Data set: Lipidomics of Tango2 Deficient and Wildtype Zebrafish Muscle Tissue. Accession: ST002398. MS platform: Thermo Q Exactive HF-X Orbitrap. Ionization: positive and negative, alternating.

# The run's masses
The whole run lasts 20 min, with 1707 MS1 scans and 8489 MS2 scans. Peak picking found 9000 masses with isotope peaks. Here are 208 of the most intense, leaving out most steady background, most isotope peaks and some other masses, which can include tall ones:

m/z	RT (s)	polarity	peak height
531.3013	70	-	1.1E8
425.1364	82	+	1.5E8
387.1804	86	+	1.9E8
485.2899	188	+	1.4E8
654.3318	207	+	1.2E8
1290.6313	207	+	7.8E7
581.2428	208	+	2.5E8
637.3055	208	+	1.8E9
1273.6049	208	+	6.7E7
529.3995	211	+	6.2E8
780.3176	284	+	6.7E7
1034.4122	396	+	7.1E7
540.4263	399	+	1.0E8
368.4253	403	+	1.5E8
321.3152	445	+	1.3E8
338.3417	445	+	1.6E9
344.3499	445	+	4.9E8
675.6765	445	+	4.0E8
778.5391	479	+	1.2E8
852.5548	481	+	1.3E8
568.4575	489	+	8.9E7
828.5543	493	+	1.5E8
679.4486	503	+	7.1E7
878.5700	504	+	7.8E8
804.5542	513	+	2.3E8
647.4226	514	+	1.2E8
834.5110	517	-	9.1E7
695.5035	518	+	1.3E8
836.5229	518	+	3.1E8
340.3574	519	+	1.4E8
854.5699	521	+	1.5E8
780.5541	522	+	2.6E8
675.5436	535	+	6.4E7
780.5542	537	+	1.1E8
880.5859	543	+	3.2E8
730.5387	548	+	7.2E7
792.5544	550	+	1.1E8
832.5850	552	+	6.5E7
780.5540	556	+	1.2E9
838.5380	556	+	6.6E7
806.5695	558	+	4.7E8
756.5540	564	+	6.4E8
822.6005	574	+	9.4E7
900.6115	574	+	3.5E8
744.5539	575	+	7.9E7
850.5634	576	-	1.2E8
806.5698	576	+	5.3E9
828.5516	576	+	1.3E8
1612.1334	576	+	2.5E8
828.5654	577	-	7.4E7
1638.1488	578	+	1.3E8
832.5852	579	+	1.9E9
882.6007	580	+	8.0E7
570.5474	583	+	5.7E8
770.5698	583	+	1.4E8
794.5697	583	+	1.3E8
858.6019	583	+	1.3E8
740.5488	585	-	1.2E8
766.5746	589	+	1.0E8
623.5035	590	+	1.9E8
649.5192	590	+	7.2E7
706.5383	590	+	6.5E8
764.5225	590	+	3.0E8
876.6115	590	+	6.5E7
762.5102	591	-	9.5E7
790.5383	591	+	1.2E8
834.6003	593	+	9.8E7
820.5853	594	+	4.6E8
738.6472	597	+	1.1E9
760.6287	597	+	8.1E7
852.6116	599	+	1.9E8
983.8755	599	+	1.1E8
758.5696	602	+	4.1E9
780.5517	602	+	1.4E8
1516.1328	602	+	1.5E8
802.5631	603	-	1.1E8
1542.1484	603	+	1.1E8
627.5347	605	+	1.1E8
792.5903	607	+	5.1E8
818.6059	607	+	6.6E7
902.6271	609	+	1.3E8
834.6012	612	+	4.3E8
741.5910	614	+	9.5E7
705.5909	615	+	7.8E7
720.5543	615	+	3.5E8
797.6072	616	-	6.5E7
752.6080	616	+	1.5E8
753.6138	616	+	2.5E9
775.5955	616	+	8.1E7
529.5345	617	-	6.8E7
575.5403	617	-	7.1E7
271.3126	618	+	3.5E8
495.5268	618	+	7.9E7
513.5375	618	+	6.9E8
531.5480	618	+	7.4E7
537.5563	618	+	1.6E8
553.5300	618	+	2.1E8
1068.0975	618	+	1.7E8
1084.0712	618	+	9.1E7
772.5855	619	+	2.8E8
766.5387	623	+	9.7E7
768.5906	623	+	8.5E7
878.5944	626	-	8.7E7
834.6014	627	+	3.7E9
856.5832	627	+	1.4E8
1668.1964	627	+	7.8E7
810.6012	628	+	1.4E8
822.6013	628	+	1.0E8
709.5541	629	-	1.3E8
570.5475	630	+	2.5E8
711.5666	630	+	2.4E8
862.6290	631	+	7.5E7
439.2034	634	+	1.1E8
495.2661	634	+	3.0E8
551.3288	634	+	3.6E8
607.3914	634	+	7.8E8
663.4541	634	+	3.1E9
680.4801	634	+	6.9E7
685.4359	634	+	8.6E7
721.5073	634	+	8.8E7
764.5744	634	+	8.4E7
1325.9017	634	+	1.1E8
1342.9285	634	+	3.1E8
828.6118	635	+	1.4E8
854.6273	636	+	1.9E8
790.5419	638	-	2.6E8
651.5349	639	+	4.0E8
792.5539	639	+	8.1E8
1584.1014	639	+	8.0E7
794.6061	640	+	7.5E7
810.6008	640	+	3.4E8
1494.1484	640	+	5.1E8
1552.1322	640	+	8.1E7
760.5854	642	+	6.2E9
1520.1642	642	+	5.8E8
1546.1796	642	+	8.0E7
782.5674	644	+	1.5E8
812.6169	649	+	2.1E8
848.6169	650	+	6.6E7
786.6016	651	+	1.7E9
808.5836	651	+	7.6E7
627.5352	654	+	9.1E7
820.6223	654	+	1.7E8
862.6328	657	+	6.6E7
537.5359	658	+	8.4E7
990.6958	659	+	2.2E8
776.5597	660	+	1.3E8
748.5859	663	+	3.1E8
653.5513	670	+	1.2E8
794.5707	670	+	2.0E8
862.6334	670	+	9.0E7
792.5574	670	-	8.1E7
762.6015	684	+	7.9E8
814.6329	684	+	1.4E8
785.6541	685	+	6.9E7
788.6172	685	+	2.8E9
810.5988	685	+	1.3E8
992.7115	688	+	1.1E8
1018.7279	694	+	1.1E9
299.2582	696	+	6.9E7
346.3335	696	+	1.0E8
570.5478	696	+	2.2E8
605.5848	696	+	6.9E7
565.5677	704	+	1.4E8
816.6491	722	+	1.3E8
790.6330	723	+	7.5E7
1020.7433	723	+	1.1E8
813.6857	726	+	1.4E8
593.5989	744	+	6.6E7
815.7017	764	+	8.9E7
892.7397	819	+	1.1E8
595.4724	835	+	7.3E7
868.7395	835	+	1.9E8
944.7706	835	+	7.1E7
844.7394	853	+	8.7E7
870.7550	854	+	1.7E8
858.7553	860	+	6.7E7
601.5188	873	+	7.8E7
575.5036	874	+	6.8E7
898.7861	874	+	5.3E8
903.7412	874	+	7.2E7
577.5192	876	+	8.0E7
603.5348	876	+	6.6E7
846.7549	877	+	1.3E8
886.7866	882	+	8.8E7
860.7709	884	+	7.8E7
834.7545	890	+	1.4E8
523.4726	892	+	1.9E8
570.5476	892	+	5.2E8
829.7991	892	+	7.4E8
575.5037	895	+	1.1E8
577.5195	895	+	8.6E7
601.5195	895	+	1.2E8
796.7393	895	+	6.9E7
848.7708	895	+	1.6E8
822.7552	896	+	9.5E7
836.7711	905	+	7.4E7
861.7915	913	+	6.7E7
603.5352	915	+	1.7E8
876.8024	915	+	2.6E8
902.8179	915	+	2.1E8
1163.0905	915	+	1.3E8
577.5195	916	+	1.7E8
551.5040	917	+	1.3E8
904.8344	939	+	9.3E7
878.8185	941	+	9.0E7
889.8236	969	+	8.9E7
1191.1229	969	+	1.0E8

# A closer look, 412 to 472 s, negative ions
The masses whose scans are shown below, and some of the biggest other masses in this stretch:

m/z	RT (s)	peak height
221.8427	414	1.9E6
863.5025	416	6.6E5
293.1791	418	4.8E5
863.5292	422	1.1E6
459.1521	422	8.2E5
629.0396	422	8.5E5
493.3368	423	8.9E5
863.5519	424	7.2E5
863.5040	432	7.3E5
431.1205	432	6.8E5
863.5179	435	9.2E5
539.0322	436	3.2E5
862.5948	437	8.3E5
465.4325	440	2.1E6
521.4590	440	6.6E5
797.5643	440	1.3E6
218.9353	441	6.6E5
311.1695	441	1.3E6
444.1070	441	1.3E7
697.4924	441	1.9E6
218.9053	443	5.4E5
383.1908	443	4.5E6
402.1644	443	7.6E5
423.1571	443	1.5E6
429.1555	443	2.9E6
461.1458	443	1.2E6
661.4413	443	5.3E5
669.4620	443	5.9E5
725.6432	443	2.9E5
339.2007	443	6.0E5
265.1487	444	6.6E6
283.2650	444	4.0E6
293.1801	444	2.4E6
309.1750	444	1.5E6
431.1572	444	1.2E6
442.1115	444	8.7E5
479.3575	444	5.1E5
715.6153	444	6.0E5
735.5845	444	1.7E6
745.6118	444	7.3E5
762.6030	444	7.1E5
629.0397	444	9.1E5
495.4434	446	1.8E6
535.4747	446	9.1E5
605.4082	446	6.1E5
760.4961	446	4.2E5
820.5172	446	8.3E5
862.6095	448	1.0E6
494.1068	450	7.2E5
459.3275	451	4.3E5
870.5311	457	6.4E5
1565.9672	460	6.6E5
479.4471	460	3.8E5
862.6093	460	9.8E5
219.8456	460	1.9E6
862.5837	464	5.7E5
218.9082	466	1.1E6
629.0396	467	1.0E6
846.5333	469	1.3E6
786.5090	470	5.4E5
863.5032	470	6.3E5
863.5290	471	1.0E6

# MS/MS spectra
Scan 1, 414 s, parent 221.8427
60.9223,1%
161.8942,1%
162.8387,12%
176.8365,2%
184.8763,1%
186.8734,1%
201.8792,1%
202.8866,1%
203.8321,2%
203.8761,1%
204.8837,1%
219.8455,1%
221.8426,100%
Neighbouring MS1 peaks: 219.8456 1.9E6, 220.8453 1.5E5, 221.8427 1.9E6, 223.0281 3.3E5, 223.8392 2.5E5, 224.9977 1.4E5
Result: Reads as inorganic or metal-containing ion.

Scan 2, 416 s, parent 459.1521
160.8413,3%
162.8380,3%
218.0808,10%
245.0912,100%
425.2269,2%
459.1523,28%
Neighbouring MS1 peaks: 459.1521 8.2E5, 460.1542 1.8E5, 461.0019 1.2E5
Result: Tentative formulas, best first: C21H23N4O8- 0.13. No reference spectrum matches.

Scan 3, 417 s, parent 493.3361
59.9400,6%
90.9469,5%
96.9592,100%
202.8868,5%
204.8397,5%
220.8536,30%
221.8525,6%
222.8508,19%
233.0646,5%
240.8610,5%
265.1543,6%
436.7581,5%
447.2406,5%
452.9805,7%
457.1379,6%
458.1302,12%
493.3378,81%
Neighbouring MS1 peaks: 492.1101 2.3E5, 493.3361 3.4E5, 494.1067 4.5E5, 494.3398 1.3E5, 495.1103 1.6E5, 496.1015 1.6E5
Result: Best ion formula, uncertain: C29H49O4S-.

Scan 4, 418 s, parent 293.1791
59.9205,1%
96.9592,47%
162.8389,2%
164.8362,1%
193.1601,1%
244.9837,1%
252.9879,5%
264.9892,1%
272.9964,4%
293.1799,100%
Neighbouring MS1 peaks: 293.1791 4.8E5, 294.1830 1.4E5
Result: Likely formula C14H30O4S ([M-H]-, ion C14H29O4S-).

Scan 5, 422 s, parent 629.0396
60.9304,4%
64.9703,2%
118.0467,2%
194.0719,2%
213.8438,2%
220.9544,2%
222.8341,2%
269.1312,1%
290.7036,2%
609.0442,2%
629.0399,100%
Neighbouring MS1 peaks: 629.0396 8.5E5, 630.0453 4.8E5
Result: Reads as inorganic or metal-containing ion.

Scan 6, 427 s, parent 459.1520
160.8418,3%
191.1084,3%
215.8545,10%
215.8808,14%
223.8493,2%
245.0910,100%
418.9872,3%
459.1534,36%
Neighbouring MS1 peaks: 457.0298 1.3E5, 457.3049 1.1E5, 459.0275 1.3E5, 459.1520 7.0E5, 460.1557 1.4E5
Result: Tentative formulas, best first: C21H23N4O8- 0.13. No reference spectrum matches.

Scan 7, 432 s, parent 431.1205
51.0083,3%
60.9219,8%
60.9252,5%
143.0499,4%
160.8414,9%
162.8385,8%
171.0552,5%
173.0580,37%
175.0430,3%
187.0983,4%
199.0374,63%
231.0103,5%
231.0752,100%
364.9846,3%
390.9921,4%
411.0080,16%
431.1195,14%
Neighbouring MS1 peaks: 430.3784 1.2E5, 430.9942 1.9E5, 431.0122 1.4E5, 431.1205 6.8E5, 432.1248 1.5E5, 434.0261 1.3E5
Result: Fragments with one fitting formula: 173.0580 C6H9N2O4-. Tentative formulas, best first: C19H19N4O8- 0.10. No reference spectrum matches.

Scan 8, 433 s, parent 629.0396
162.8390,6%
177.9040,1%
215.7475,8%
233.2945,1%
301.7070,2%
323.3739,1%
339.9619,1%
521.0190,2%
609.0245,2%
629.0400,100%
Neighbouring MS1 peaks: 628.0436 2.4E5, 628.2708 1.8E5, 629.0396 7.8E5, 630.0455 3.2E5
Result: Reads as inorganic or metal-containing ion.

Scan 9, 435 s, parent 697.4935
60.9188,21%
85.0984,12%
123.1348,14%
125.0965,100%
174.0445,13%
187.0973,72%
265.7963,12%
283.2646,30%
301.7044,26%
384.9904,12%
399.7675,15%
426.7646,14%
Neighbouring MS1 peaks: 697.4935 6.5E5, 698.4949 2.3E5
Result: Best ion formula, uncertain: C39H69O10-. A better scan would help confirm this.

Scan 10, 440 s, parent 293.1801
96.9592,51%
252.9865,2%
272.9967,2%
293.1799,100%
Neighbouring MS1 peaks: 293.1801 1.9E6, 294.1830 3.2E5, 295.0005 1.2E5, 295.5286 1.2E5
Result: Likely formula C14H30O4S ([M-H]-, ion C14H29O4S-).

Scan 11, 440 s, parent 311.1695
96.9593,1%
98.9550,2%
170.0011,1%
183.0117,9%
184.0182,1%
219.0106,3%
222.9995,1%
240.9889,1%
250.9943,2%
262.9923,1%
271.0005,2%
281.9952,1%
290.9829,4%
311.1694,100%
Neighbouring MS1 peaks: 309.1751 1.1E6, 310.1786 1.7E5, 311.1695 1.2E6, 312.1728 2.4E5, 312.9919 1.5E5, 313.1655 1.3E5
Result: Likely formula C17H28O3S ([M-H]-, ion C17H27O3S-).

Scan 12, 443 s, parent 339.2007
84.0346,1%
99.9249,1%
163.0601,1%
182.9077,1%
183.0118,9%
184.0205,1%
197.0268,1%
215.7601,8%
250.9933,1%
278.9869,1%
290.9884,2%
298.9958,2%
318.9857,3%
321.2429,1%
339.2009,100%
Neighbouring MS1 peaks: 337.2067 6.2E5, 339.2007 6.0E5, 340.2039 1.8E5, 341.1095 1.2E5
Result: Best ion formula, uncertain: C19H31O3S-. A better scan would help confirm this.

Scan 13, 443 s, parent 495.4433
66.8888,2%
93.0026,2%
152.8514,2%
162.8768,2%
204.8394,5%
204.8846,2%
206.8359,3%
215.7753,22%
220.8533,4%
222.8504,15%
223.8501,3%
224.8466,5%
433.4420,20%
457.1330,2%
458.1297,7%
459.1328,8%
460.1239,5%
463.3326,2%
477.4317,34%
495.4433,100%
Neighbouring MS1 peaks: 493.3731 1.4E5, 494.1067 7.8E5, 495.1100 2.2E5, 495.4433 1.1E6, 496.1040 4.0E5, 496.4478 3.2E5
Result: Best ion formula, uncertain: C31H59O4-. A better scan would help confirm this.

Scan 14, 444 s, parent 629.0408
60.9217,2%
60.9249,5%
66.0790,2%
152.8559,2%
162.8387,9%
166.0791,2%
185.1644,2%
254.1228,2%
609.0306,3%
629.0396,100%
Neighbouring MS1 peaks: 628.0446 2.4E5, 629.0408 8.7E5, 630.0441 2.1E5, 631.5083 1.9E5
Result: Reads as inorganic or metal-containing ion. A better scan would help confirm this.

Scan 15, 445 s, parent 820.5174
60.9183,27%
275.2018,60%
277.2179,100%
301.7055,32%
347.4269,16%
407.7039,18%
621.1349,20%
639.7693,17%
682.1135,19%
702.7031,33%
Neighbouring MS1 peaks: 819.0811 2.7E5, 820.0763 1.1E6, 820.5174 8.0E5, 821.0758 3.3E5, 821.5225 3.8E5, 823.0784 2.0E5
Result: Best ion formula, uncertain: C45H75NO10P-. A better scan would help confirm this. The spectrum may be mixed.

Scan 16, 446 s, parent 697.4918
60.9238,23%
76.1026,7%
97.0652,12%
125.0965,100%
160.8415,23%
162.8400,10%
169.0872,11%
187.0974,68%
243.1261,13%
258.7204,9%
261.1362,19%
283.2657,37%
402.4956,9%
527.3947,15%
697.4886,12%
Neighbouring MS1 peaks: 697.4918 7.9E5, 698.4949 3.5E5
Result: Tentative formulas, best first: C40H65N4O6- 0.12. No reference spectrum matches.

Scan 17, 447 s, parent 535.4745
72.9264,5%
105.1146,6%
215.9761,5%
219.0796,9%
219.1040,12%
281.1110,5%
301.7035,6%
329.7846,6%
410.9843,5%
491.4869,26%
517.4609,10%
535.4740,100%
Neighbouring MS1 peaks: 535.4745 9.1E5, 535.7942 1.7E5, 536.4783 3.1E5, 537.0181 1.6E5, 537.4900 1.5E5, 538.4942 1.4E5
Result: Best ion formula, uncertain: C34H63O4-.

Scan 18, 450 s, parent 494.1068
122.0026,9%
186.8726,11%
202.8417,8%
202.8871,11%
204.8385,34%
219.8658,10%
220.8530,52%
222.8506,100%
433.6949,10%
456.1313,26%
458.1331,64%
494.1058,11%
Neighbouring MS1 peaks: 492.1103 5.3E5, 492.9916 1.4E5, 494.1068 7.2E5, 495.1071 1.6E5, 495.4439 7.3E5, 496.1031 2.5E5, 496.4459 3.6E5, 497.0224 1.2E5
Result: Reads as inorganic or metal-containing ion.

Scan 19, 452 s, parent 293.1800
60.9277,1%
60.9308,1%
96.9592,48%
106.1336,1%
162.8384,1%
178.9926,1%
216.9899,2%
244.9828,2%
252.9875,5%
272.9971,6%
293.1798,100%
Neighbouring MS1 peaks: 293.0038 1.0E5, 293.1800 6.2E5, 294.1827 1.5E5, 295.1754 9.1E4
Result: Likely formula C14H30O4S ([M-H]-, ion C14H29O4S-).

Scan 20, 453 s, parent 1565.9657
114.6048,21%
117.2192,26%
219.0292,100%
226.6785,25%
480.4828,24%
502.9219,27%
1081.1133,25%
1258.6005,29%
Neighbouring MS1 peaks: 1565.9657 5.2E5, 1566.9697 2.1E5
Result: Best ion formula, uncertain: C90H139N2O16P2-. Another ion of the same compound would help confirm this.

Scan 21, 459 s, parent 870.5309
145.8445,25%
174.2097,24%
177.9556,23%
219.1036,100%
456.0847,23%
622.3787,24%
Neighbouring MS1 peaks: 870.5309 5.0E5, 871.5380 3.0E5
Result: Best ion formula, uncertain: C49H77NO10P-. A better scan would help confirm this.
Peaks:
  177.9556 C3HNO6P-
  219.1036 C13H15O3-
  622.3787 C37H52NO7-

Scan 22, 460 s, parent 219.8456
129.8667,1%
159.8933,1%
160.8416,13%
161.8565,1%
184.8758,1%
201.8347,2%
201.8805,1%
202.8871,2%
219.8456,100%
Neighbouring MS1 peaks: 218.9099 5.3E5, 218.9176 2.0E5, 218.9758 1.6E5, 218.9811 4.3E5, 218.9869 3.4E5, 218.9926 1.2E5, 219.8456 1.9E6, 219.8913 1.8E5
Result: Reads as inorganic or metal-containing ion.

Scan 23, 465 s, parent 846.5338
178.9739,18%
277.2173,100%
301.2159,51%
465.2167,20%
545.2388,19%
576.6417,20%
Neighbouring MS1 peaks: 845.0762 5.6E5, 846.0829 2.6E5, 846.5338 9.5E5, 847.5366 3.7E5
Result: Ion formula C47H77NO10P-; adduct and structure open. A better scan would help confirm this.

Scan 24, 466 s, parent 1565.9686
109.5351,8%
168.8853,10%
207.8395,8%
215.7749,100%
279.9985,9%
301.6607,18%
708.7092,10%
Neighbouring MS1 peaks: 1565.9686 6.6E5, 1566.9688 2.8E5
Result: Best ion formula, uncertain: C90H139N2O16P2-. Another ion of the same compound would help confirm this. Some main peaks are unassigned, so the spectrum may be mixed.

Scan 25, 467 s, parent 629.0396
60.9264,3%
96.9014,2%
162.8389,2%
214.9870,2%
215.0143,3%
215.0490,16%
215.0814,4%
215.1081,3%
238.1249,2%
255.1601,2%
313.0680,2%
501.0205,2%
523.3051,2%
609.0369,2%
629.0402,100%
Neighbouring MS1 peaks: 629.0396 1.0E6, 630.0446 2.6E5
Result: Reads as inorganic or metal-containing ion. A better scan would help confirm this.

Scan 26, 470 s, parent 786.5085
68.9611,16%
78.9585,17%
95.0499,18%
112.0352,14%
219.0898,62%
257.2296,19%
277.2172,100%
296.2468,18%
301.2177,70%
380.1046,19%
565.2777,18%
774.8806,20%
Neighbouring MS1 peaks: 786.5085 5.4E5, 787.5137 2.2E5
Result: Best ion formula, uncertain: C45H73NO8P-.

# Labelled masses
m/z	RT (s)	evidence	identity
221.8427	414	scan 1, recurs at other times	probably an inorganic or metal-containing ion (perhaps background, or a peak's tail)
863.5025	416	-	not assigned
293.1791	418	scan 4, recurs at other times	probably C14H30O4S [M-H]- (perhaps background, or a peak's tail)
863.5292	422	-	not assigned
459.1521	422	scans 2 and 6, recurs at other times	not assigned (perhaps background, or a peak's tail)
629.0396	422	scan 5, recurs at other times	probably an inorganic or metal-containing ion (perhaps background, or a peak's tail)
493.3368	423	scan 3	tentatively C29H49O4S-
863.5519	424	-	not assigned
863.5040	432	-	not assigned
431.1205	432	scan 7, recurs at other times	not assigned (perhaps background, or a peak's tail)
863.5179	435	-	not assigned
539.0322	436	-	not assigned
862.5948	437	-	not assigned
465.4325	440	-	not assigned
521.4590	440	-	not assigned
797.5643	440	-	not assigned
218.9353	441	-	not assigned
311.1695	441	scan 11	probably C17H28O3S [M-H]-
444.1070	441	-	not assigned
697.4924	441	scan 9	tentatively C39H69O10-
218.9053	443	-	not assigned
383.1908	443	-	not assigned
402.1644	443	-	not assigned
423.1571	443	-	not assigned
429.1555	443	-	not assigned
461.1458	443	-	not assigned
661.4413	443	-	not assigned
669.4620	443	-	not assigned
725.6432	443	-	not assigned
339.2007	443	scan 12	tentatively C19H31O3S-
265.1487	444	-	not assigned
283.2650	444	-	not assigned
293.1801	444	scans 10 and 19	probably C14H30O4S [M-H]-
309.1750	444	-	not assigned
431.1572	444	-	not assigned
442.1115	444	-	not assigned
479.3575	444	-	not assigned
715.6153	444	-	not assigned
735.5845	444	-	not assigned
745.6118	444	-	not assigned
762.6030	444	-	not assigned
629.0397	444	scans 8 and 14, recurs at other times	probably an inorganic or metal-containing ion (perhaps background, or a peak's tail)
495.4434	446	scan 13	tentatively C31H59O4-
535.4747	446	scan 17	tentatively C34H63O4-
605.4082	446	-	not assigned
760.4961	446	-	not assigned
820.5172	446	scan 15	tentatively C45H75NO10P- (the spectrum may be mixed)
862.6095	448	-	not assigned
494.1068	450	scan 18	probably an inorganic or metal-containing ion
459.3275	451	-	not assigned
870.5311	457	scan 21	tentatively C49H77NO10P-
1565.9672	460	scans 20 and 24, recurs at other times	tentatively C90H139N2O16P2- (perhaps background, or a peak's tail)
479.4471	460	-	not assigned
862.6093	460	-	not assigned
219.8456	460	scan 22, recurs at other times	probably an inorganic or metal-containing ion (perhaps background, or a peak's tail)
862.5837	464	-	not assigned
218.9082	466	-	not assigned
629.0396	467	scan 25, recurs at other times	probably an inorganic or metal-containing ion (perhaps background, or a peak's tail)
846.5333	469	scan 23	probably C47H77NO10P-
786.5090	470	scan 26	tentatively C45H73NO8P-
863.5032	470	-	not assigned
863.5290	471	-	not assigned